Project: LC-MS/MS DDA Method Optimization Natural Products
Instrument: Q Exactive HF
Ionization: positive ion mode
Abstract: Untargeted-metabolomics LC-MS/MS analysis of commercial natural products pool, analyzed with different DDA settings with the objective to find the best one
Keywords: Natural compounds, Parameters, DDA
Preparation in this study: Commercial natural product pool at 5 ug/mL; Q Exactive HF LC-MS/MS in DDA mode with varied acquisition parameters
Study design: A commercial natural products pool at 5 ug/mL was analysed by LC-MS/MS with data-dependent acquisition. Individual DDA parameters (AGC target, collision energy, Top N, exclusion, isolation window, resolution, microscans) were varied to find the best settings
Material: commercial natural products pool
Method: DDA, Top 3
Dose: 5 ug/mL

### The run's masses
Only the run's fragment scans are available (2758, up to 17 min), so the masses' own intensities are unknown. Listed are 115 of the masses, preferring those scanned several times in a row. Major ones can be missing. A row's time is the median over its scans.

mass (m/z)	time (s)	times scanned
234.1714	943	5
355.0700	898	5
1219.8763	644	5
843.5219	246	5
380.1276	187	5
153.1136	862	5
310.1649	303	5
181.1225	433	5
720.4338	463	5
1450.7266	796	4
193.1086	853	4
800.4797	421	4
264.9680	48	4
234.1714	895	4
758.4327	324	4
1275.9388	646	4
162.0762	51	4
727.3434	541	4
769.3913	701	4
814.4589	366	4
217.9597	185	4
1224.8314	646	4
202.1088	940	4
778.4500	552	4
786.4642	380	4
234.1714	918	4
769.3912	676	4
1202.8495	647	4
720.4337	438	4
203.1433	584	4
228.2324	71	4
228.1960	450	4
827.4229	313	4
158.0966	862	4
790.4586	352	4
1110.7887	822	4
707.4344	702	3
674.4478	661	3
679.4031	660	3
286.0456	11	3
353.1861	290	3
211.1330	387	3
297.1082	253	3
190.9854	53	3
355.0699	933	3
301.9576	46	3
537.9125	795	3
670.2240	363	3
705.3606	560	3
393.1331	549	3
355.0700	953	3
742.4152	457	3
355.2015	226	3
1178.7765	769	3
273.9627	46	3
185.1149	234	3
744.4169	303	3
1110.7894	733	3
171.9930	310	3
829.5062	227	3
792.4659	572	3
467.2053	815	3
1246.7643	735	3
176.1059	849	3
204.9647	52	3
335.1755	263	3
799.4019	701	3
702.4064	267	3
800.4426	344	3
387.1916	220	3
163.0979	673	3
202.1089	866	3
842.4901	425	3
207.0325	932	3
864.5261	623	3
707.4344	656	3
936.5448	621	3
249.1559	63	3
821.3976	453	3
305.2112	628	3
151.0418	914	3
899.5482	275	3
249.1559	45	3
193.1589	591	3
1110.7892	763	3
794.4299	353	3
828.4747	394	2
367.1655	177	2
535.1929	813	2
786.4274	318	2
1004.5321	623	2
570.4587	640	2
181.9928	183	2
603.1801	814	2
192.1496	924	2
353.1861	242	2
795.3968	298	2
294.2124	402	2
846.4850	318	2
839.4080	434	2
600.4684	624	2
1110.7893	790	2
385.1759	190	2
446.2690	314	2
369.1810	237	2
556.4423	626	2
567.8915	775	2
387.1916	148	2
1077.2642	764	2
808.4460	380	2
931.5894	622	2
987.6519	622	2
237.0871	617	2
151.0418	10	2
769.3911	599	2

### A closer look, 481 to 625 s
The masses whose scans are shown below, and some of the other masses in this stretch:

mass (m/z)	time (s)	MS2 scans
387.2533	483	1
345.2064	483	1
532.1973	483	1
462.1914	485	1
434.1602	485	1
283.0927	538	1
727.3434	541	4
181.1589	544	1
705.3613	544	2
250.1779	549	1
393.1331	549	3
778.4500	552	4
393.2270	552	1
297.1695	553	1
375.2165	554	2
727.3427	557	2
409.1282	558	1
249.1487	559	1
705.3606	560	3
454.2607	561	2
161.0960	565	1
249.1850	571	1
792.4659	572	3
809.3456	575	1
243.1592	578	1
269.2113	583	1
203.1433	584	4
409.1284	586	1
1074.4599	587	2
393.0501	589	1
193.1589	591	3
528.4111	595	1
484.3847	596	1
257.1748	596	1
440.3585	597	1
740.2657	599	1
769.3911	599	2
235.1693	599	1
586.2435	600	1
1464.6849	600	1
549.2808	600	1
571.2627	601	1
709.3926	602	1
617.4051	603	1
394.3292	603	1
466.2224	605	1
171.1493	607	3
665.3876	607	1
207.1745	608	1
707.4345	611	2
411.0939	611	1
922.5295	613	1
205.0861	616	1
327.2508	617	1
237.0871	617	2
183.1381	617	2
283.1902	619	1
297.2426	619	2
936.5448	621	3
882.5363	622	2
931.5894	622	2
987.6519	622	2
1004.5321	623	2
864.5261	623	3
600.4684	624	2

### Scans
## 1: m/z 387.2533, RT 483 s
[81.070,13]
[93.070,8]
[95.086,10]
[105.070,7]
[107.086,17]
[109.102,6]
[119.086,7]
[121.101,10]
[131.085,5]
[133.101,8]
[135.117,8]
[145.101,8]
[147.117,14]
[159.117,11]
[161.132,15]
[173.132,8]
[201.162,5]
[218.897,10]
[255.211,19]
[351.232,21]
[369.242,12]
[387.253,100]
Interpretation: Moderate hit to Bufalin, CC12CCC(O)CC1CCC1C2CCC2(C)C(c3ccc(=O)oc3)CCC12O; C24H34O4 as [M+H]+. The formula is firmer than the structure.
Assigned peaks:
  81.070: C6H9+
  93.070: C7H9+
  95.086: C7H11+
  105.070: C8H9+
  107.086: C8H11+
  109.102: C8H13+
  119.086: C9H11+
  121.101: C9H13+
  131.085: C10H11+
  133.101: C10H13+
  135.117: C10H15+
  145.101: C11H13+
  147.117: C11H15+
  159.117: C12H15+
  161.132: C12H17+
  173.132: C13H17+
  255.211: C19H27+
  351.232: C24H31O2+ (2 H2O lost)
  369.242: C24H33O3+ (H2O lost)
  387.253: C24H35O4+ precursor

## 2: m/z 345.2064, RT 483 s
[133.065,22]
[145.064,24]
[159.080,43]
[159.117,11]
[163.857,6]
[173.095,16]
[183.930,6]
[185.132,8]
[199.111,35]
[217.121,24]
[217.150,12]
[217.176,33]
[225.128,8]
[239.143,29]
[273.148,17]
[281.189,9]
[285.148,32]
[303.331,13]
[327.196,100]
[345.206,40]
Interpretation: Ion C21H29O4+, likely [M+H]+ of C21H28O4; structure open.
Structure candidates for C21H28O4 [M+H]+, most likely first:
  0.08 Methyl 15-hydroxy-7-oxodehydroabietate, COC(=O)C1(C)CCCC2(C)c3ccc(C(C)(C)O)cc3C(=O)CC12
  0.07 CC(C)c1cc2c(cc1C(=O)O)C1(C)CCCC(C)(C(=O)O)C1CC2
  0.04 CC12CCC3c4ccc(O)cc4CCC3C1C(CCC(=O)O)CC2O
  0.03 CCC(C)(O)c1ccc2c(c1)C(=O)CC1C(C)(C(=O)O)CCCC21C (in silico)
  0.78 something else
Assigned peaks:
  133.065: C9H9O+
  145.064: C10H9O+
  159.080: C11H11O+
  159.117: C12H15+
  185.132: C14H17+
  199.111: C14H15O+
  225.128: C16H17O+
  239.143: C17H19O+
  273.148: C17H21O3+ (C4H8O lost)
  327.196: C21H27O3+ (H2O lost)
  345.206: C21H29O4+ precursor

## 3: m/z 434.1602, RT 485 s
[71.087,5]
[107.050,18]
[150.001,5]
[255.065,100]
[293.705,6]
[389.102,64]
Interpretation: Candidate ion formulas, none certain: C25H24NO6+, score 0.78. Top candidate: [M+H]+ of C25H23NO6. If C25H24NO6+: fragment formulas: 389.102 C23H17O6+, 255.065 C15H11O4+, 107.050 C7H7O+. Losses from the precursor: C2H7N to 389.102.

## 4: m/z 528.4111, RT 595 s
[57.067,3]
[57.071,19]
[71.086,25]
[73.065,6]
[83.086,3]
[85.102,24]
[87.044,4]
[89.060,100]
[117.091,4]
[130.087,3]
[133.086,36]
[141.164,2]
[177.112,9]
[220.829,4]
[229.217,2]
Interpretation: Likely CCCCCCCCCCOCCOCCOCCOCCOCCOCCOCCOCCO or a close isomer (C26H54O9, [M+NH4]+). Likely class: Organooxygen compounds.
Assigned peaks:
  57.071: C4H9+
  71.086: C5H11+
  73.065: C4H9O+
  85.102: C6H13+
  87.044: C4H7O2+
  89.060: C4H9O2+
  133.086: C6H13O3+
  177.112: C8H17O4+

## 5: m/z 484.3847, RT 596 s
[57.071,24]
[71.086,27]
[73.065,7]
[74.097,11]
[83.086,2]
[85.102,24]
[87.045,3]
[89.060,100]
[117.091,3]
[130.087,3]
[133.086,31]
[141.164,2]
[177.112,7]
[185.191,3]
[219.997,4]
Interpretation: [M+NH4]+ of C24H50O8; a weak lead is CCCCCCCCCCOCCOCCOCCOCCOCCOCCOCCO or something close to it. Likely class: Organooxygen compounds.
Assigned peaks:
  57.071: C4H9+
  71.086: C5H11+
  73.065: C4H9O+
  85.102: C6H13+
  89.060: C4H9O2+
  133.086: C6H13O3+
  177.112: C8H17O4+

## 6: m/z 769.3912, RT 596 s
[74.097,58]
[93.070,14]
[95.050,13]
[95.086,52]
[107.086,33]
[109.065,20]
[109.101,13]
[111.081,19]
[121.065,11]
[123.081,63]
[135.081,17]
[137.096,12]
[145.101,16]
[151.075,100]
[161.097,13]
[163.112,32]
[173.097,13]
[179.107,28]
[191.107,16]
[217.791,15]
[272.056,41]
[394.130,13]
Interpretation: Ion C41H57N2O12+, likely [M+H]+ of C41H56N2O12; structure open.
Structure candidates for C41H56N2O12 [M+H]+, most likely first:
  0.29 CCN(CC)C(=O)COc1cc2c(O)c3c(O)c(C)c4c(c13)C(=O)C(C)(OC=CC(OC)C(C)C(O)C(C)C(O)C(C)C(O)C(C)C=CC=C(C)C(=O)N2)O4
  0.07 CCCNCc1c2c(O)c3c(O)c(C)c4c(c3c1O)C(=O)C(C)(OC=CC(OC)C(C)C(OC(C)=O)C(C)C(O)C(C)C(O)C(C)C=CC=C(C)C(=O)N2)O4
  0.64 something else
Assigned peaks:
  74.097: C4H12N+
  93.070: C7H9+
  95.050: C6H7O+
  95.086: C7H11+
  107.086: C8H11+
  109.065: C7H9O+
  109.101: C8H13+
  111.081: C7H11O+
  121.065: C8H9O+
  123.081: C8H11O+
  135.081: C9H11O+
  137.096: C9H13O+
  145.101: C11H13+
  151.075: C9H11O2+
  161.097: C11H13O+
  163.112: C11H15O+
  173.097: C12H13O+
  179.107: C11H15O2+
  191.107: C12H15O2+
  272.056: C14H10NO5+
  394.130: C22H20NO6+

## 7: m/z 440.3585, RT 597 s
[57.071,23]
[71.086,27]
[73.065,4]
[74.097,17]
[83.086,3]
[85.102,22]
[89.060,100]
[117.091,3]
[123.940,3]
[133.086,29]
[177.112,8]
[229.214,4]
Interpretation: [M+NH4]+ of C22H46O7; a weak lead is CCCCCCCCCCOCCOCCOCCOCCOCCOCCO or something close to it. Likely class: Organooxygen compounds.
Assigned peaks:
  57.071: C4H9+
  71.086: C5H11+
  73.065: C4H9O+
  85.102: C6H13+
  89.060: C4H9O2+
  133.086: C6H13O3+
  177.112: C8H17O4+

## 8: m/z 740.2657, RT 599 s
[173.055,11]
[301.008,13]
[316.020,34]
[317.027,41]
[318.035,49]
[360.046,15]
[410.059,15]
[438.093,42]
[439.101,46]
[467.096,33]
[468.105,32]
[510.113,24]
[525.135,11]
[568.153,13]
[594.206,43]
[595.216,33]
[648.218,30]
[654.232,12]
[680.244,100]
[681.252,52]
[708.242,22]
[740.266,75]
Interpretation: Losses from the precursor: C2H4O2 to 680.244. By mass alone: 173.055 C6H9N2O4+.

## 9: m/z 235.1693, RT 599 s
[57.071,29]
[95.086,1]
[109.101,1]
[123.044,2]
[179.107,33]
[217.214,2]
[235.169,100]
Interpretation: [M+H]+ of C15H22O2; best candidate, uncertain: 3,5-Ditert-butyl-4-hydroxybenzaldehyde, CC(C)(C)c1cc(C=O)cc(C(C)(C)C)c1O.
Structure candidates for C15H22O2 [M+H]+, most likely first:
  0.59 3,5-Ditert-butyl-4-hydroxybenzaldehyde, CC(C)(C)c1cc(C=O)cc(C(C)(C)C)c1O
  0.06 3,5-Di-tert-butylsalicylaldehyde, CC(C)(C)c1cc(C=O)c(O)c(C(C)(C)C)c1
  0.35 something else
Assigned peaks:
  57.071: C4H9+
  123.044: C7H7O2+
  179.107: C11H15O2+ (C4H8 lost)
  235.169: C15H23O2+ precursor

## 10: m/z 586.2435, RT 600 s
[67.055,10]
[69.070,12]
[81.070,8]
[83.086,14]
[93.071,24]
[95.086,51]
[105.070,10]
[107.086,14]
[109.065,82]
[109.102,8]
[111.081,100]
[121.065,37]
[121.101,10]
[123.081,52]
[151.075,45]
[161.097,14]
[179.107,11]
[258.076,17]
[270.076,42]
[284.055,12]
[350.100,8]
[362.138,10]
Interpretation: Candidate ion formulas, none certain: C34H36NO8+, score 0.75; C26H40N3O10S+, score 0.18. Top candidate: [M+H]+ of C34H35NO8. If C34H36NO8+: fragments: 362.138 C22H20NO4+, 284.055 C15H10NO5+, 270.076 C15H12NO4+, 258.076 C14H12NO4+, 179.107 C11H15O2+, 161.097 C11H13O+, 151.075 C9H11O2+, 123.081 C8H11O+, 121.101 C9H13+, 121.065 C8H9O+, 111.081 C7H11O+, 109.102 C8H13+, 109.065 C7H9O+, 107.086 C8H11+, 105.070 C8H9+, 95.086 C7H11+, 93.071 C7H9+, 83.086 C6H11+, 81.070 C6H9+, 69.070 C5H9+, 67.055 C5H7+.

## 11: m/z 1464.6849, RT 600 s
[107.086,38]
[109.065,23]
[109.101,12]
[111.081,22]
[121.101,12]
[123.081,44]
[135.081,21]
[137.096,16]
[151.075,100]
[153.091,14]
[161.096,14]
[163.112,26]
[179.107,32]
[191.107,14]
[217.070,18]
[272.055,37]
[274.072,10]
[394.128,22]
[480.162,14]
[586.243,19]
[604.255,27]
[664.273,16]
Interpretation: By mass alone: 163.112 C11H15O+, 161.096 C11H13O+, 137.096 C9H13O+, 135.081 C9H11O+, 123.081 C8H11O+, 121.101 C9H13+, 111.081 C7H11O+, 109.101 C8H13+, 109.065 C7H9O+, 107.086 C8H11+.

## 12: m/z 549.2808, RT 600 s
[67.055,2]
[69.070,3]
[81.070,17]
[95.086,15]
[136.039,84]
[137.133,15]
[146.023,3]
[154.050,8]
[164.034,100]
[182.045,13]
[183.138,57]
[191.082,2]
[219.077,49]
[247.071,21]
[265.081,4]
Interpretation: Putatively Antimycin A (C28H40N2O9, [M+H]+): CCCCCCC1C(=O)OC(C)C(NC(=O)c2cccc(NC=O)c2O)C(=O)OC(C)C1OC(=O)CC(C)C. Class: Carboxylic acids and derivatives.
Assigned peaks:
  81.070: C6H9+
  95.086: C7H11+
  136.039: C7H6NO2+
  137.133: C10H17+
  154.050: C7H8NO3+
  164.034: C8H6NO3+
  182.045: C8H8NO4+
  183.138: C11H19O2+
  219.077: C11H11N2O3+
  247.071: C12H11N2O4+

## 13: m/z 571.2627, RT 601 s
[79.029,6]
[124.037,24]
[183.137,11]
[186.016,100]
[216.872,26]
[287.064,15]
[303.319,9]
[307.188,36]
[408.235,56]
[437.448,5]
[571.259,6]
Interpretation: Appears at about the same time as scan 12, and the two masses fit one molecule, C28H40N2O9, as [M+H]+ there and [M+Na]+ here. [M+Na]+ of C28H40N2O9; best candidate, uncertain: Antimycin A, CCCCCCC1C(=O)OC(C)C(NC(=O)c2cccc(NC=O)c2O)C(=O)OC(C)C1OC(=O)CC(C)C. Likely class: Benzene and substituted derivatives.
Structure candidates for C28H40N2O9 [M+Na]+, most likely first:
  0.64 Antimycin A, CCCCCCC1C(=O)OC(C)C(NC(=O)c2cccc(NC=O)c2O)C(=O)OC(C)C1OC(=O)CC(C)C
  0.14 Antimycin A1a, CCCCCCC1C(=O)OC(C)C(NC(=O)c2cccc(NC=O)c2O)C(=O)OC(C)C1OC(=O)C(C)CC
  0.03 CCCCCCC1C(=O)OC(C)C(NC(=O)c2cccc(NC=O)c2O)C(=O)OC(C)C1C(C)(CC)C(=O)O
  0.19 something else
Assigned peaks:
  79.029: C4H3N2+
  124.037: C4H7NNaO2+
  183.137: C11H19O2+
  186.016: C8H5NNaO3+
  287.064: C12H12N2NaO5+
  307.188: C16H28NaO4+
  408.235: C20H35NNaO6+
  571.259: C28H40N2NaO9+ precursor

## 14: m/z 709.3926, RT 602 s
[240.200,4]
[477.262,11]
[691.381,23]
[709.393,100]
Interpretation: Best ion formula, uncertain: C39H58NaO10+.
Structure candidates for C39H58O10 [M+Na]+, most likely first:
  0.10 CC(C)C(C)C(O)C1OC2CC3(O)C4CC(=O)C5C(c6cc(O)cc(O)c6)C(O)C(O)CC5(C)C4C4(CCCC4)CC3(C)C2C1(O)CCO (in silico)
  0.90 something else
Assigned peaks:
  477.262: C28H38NaO5+
  691.381: C39H56NaO9+ (H2O lost)
  709.393: C39H58NaO10+ precursor

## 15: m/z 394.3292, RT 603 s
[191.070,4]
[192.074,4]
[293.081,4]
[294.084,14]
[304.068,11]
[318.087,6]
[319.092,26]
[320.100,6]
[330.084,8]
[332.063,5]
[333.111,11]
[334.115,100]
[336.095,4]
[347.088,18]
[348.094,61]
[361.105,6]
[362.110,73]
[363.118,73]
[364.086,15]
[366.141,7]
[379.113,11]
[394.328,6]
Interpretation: Composition C22H45NNaO3+; not identified further. Another ion of the same compound would help confirm this. Much of the strong signal is not assigned to this ion.

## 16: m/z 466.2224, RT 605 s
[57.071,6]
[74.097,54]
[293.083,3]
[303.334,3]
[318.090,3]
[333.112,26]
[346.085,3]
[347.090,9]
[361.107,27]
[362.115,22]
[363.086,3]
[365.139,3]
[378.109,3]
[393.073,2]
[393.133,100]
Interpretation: Ion C27H32NO6+, likely [M+H]+ of C27H31NO6; structure open.
Assigned peaks:
  57.071: C4H9+
  74.097: C4H12N+
  333.112: C21H17O4+
  362.115: C22H18O5+•
  393.133: C23H21O6+ (C4H11N lost)

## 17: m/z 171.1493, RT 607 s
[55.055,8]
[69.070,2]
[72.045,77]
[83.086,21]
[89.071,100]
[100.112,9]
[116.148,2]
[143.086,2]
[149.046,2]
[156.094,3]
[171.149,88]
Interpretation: Ion C9H19N2O+, likely [M+H]+ of C9H18N2O; structure open.
Structure candidates for C9H18N2O [M+H]+, most likely first:
  0.15 3-Cyclohexyl-1,1-dimethylurea, CN(C)C(=O)NC1CCCCC1
  0.85 something else
Assigned peaks:
  55.055: C4H7+
  72.045: C3H6NO+ (C6H13N lost)
  83.086: C6H11+ (C3H8N2O lost)
  89.071: C3H9N2O+ (C6H10 lost)
  100.112: C6H14N+ (C3H5NO lost)
  171.149: C9H19N2O+ precursor

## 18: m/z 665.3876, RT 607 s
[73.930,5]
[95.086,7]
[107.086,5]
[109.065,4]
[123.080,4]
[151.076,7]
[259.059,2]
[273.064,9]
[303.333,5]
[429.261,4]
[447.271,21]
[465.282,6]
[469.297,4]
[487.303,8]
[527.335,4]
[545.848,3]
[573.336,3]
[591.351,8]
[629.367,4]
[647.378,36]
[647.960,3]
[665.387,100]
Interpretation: [M+Na]+ of C34H58O11; a weak lead is 3-O-Demethylmonensin B, CC1CC(C)C(O)(CO)OC1C1CC(C)C(C2(C)CCC(C3(C)CCC4(CC(O)C(C)C(C(C)C(O)C(C)C(=O)O)O4)O3)O2)O1 or something close to it. Likely class: Fatty Acyls.
Structure candidates for C34H58O11 [M+Na]+, most likely first:
  0.27 3-O-Demethylmonensin B, CC1CC(C)C(O)(CO)OC1C1CC(C)C(C2(C)CCC(C3(C)CCC4(CC(O)C(C)C(C(C)C(O)C(C)C(=O)O)O4)O3)O2)O1
  0.73 something else
Assigned peaks:
  95.086: C7H11+
  107.086: C8H11+
  109.065: C7H9O+
  123.080: C8H11O+
  151.076: C9H11O2+
  259.059: C12H12NaO5+
  429.261: C24H38NaO5+
  447.271: C24H40NaO6+
  465.282: C24H42NaO7+
  487.303: C27H44NaO6+
  527.335: C30H48NaO6+
  591.351: C31H52NaO9+ (C3H6O2 lost)
  647.378: C34H56NaO10+ (H2O lost)
  665.387: C34H58NaO11+ precursor

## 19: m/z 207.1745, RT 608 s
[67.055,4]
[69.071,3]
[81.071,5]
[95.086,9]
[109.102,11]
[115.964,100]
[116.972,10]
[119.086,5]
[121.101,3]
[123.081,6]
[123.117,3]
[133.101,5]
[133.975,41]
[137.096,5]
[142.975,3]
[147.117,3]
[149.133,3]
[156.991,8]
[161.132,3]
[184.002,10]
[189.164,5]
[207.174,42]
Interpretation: Ion C14H23O+, likely [M+H]+ of C14H22O; structure open. Much of the strong signal is not assigned to this ion.

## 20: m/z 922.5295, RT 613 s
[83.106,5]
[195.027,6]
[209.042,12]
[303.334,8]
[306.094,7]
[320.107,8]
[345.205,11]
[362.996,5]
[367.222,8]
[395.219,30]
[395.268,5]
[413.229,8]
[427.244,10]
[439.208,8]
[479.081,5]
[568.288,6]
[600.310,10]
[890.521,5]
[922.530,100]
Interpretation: Ion C50H77NNaO13+, likely [M+Na]+ of C50H77NO13; structure open.
Structure candidates for C50H77NO13 [M+Na]+, most likely first:
  0.18 COC1CC2CCC(C)C(O)(O2)C(=O)C(=O)N2CCCCC2C(=O)OC(C(C)CC2CCC(O)C(OC)C2)CC(=O)C(C)C=C(C)C(O)C(O)C(=O)C(C)CC(C)C=CC=CC=C1C
  0.12 COC1CC(CC(C)C2CC(=O)C(C)C=C(C)C(O)C(OC)C(=O)C(C)CC(C)C=CC=CC=C(C)C(O)CC3CCC(C)C(O)(O3)C(=O)C(=O)N3CCCCC3C(=O)O2)CCC1O
  0.06 COC1CC2CCC(C)C(O)(O2)C(=O)C(=O)N2CCCCC2C(=O)OC(C(C)CC2CCC(O)C(O)C2)CC(=O)C(C)=CC(C)C(O)C(OC)C(=O)C(C)CC(C)C=CC=CC=C1C
  0.04 COC1CC2CCC(C)C(O)(O2)C(=O)C(=O)N2CCCCC2C(=O)OC(C(C)CC2CCC(O)C(OC)C2)CC(=O)C=CC(C)C(O)C(OC)C(=O)C(C)CC(C)C=CC=CC=C1C
  0.04 COC1CC2CCC(C)C(O)(O2)C(=O)C(=O)N2CCCCC2C(=O)OC(C(C)CC2CCC(O)C(OC)C2)CC(=O)C(C)=CC(C)C(O)C(OC)C(=O)CCC(C)C=CC=CC=C1C
  0.56 something else
Assigned peaks:
  195.027: C7H8NaO5+
  209.042: C8H10NaO5+
  320.107: C23H14NO+
  345.205: C19H30NaO4+
  362.996: C13H8NaO11+
  395.219: C23H32NaO4+
  395.268: C22H37NO5+•
  568.288: C30H43NNaO8+
  922.530: C50H77NNaO13+ precursor

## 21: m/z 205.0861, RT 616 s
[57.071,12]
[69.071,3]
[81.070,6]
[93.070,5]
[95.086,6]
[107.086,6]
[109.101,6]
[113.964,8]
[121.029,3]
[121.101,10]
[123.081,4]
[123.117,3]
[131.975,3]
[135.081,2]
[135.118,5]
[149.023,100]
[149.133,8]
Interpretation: [M+H-H2O]+ of C12H14O4; best candidate, uncertain: Monobutyl phthalate, CCCCOC(=O)c1ccccc1C(=O)O. Likely class: Benzene and substituted derivatives.
Structure candidates for C12H14O4 [M+H-H2O]+, most likely first:
  0.56 Monobutyl phthalate, CCCCOC(=O)c1ccccc1C(=O)O
  0.44 something else
Assigned peaks:
  57.071: C4H9+
  81.070: C6H9+
  93.070: C7H9+
  107.086: C8H11+ (C4H2O3 lost)
  121.101: C9H13+ (C3O3 lost)
  149.023: C8H5O3+ (C4H8 lost)

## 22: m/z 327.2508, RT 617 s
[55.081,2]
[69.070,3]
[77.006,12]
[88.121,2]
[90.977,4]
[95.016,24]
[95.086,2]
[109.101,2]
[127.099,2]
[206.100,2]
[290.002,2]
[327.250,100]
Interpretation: By mass alone: 109.101 C8H13+, 95.086 C7H11+, 69.070 C5H9+.

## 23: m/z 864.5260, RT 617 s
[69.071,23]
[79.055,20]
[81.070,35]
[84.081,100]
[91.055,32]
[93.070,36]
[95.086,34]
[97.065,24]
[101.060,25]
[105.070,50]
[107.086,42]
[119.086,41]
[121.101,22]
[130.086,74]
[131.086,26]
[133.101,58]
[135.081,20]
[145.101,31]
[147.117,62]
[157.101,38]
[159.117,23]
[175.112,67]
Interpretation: Best ion formula, uncertain: C50H74NO11+.
Structure candidates for C50H77NO13 [M+H-2H2O]+, most likely first:
  0.17 COC1CC(CC(C)C2CC(=O)C(C)C=C(C)C(O)C(OC)C(=O)C(C)CC(C)C=CC=CC=C(C)C(O)CC3CCC(C)C(O)(O3)C(=O)C(=O)N3CCCCC3C(=O)O2)CCC1O
  0.03 41-O-demethylrapamycin, COC1CC2CCC(C)C(O)(O2)C(=O)C(=O)N2CCCCC2C(=O)OC(C(C)CC2CCC(O)C(O)C2)CC(=O)C(C)C=C(C)C(O)C(OC)C(=O)C(C)CC(C)C=CC=CC=C1C
  0.80 something else
Assigned peaks:
  69.071: C5H9+
  79.055: C6H7+
  81.070: C6H9+
  84.081: C5H10N+
  91.055: C7H7+
  93.070: C7H9+
  95.086: C7H11+
  97.065: C6H9O+
  101.060: C5H9O2+
  105.070: C8H9+
  107.086: C8H11+
  119.086: C9H11+
  121.101: C9H13+
  130.086: C6H12NO2+
  131.086: C10H11+
  133.101: C10H13+
  135.081: C9H11O+
  145.101: C11H13+
  147.117: C11H15+
  157.101: C12H13+
  159.117: C12H15+
  175.112: C12H15O+

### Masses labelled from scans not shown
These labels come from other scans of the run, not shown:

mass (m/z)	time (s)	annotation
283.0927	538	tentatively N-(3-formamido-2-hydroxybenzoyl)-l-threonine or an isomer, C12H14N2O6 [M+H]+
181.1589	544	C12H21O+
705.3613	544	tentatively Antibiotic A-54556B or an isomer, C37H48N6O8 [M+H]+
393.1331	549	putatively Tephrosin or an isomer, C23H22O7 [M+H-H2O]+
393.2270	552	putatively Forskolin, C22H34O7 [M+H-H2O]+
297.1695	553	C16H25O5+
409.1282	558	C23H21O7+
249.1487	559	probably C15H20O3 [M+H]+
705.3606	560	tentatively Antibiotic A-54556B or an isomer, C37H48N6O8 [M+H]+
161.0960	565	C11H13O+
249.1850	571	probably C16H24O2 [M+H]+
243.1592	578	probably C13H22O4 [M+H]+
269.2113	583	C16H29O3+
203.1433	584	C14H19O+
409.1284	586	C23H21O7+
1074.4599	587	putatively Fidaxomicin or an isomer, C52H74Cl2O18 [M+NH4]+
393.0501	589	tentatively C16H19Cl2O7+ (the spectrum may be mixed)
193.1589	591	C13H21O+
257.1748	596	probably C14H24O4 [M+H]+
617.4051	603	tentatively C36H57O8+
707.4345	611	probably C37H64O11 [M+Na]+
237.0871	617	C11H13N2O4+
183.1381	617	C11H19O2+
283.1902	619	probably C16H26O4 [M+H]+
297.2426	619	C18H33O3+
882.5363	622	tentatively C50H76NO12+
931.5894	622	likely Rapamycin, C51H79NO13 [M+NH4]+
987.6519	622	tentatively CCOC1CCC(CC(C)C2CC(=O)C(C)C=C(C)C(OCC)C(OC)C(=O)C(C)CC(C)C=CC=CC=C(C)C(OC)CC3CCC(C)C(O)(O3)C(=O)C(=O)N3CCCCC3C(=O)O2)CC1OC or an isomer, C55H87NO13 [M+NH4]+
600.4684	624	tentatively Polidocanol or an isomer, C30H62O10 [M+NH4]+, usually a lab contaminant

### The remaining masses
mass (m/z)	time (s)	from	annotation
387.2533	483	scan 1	tentatively Bufalin or an isomer, C24H34O4 [M+H]+
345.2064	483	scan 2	probably C21H28O4 [M+H]+
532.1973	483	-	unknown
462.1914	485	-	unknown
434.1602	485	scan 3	unknown
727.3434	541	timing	probably [M+Na]+ of the molecule that gives 705.3613 (tentatively Antibiotic A-54556B or an isomer)
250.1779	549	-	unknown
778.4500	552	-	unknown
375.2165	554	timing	probably [M+H-2H2O]+ of the molecule that gives 393.2270 (putatively Forskolin)
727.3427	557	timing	probably [M+Na]+ of the molecule that gives 705.3606 (tentatively Antibiotic A-54556B or an isomer)
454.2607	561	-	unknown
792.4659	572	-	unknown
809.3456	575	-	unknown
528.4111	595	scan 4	likely CCCCCCCCCCOCCOCCOCCOCCOCCOCCOCCOCCO or an isomer, C26H54O9 [M+NH4]+, usually a lab contaminant
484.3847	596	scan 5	tentatively CCCCCCCCCCOCCOCCOCCOCCOCCOCCOCCO or an isomer, C24H50O8 [M+NH4]+, usually a lab contaminant
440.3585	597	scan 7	tentatively CCCCCCCCCCOCCOCCOCCOCCOCCOCCO or an isomer, C22H46O7 [M+NH4]+, usually a lab contaminant
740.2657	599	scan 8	unknown
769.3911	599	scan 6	probably C41H56N2O12 [M+H]+
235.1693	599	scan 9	tentatively 3,5-Ditert-butyl-4-hydroxybenzaldehyde, C15H22O2 [M+H]+, usually a lab contaminant
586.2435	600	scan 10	unknown
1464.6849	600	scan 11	unknown
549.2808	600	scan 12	putatively Antimycin A, C28H40N2O9 [M+H]+
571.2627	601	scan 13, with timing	probably [M+Na]+ of the molecule that gives 549.2808 (putatively Antimycin A)
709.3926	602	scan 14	tentatively C39H58NaO10+
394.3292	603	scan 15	probably C22H45NNaO3+ (the spectrum may be mixed)
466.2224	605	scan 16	probably C27H31NO6 [M+H]+
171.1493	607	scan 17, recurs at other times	probably C9H18N2O [M+H]+ (perhaps background, or a peak's tail)
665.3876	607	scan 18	tentatively 3-O-Demethylmonensin B or an isomer, C34H58O11 [M+Na]+
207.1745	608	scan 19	probably C14H22O [M+H]+ (the spectrum may be mixed)
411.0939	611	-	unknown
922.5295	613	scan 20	probably C50H77NO13 [M+Na]+
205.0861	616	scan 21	tentatively Monobutyl phthalate, C12H14O4 [M+H-H2O]+, usually a lab contaminant
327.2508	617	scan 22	unknown
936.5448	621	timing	probably [M+Na]+ of the molecule that gives 931.5894 (likely Rapamycin)
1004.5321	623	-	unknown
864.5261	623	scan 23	tentatively C50H74NO11+

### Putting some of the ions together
- At 544 s, 2 masses probably come from one molecule, tentatively Antibiotic A-54556B or an isomer (C37H48N6O8): 705.3613 [M+H]+ and 727.3434 [M+Na]+.
- At 552 s, 2 masses probably come from one molecule, putatively Forskolin (C22H34O7): 393.2270 [M+H-H2O]+ and 375.2165 [M+H-2H2O]+.
- At 560 s, 2 masses probably come from one molecule, tentatively Antibiotic A-54556B or an isomer (C37H48N6O8): 705.3606 [M+H]+ and 727.3427 [M+Na]+.
- At 600 s, 2 masses probably come from one molecule, putatively Antimycin A (C28H40N2O9): 549.2808 [M+H]+ and 571.2627 [M+Na]+.
- At 622 s, 2 masses probably come from one molecule, likely Rapamycin (C51H79NO13): 931.5894 [M+NH4]+ and 936.5448 [M+Na]+.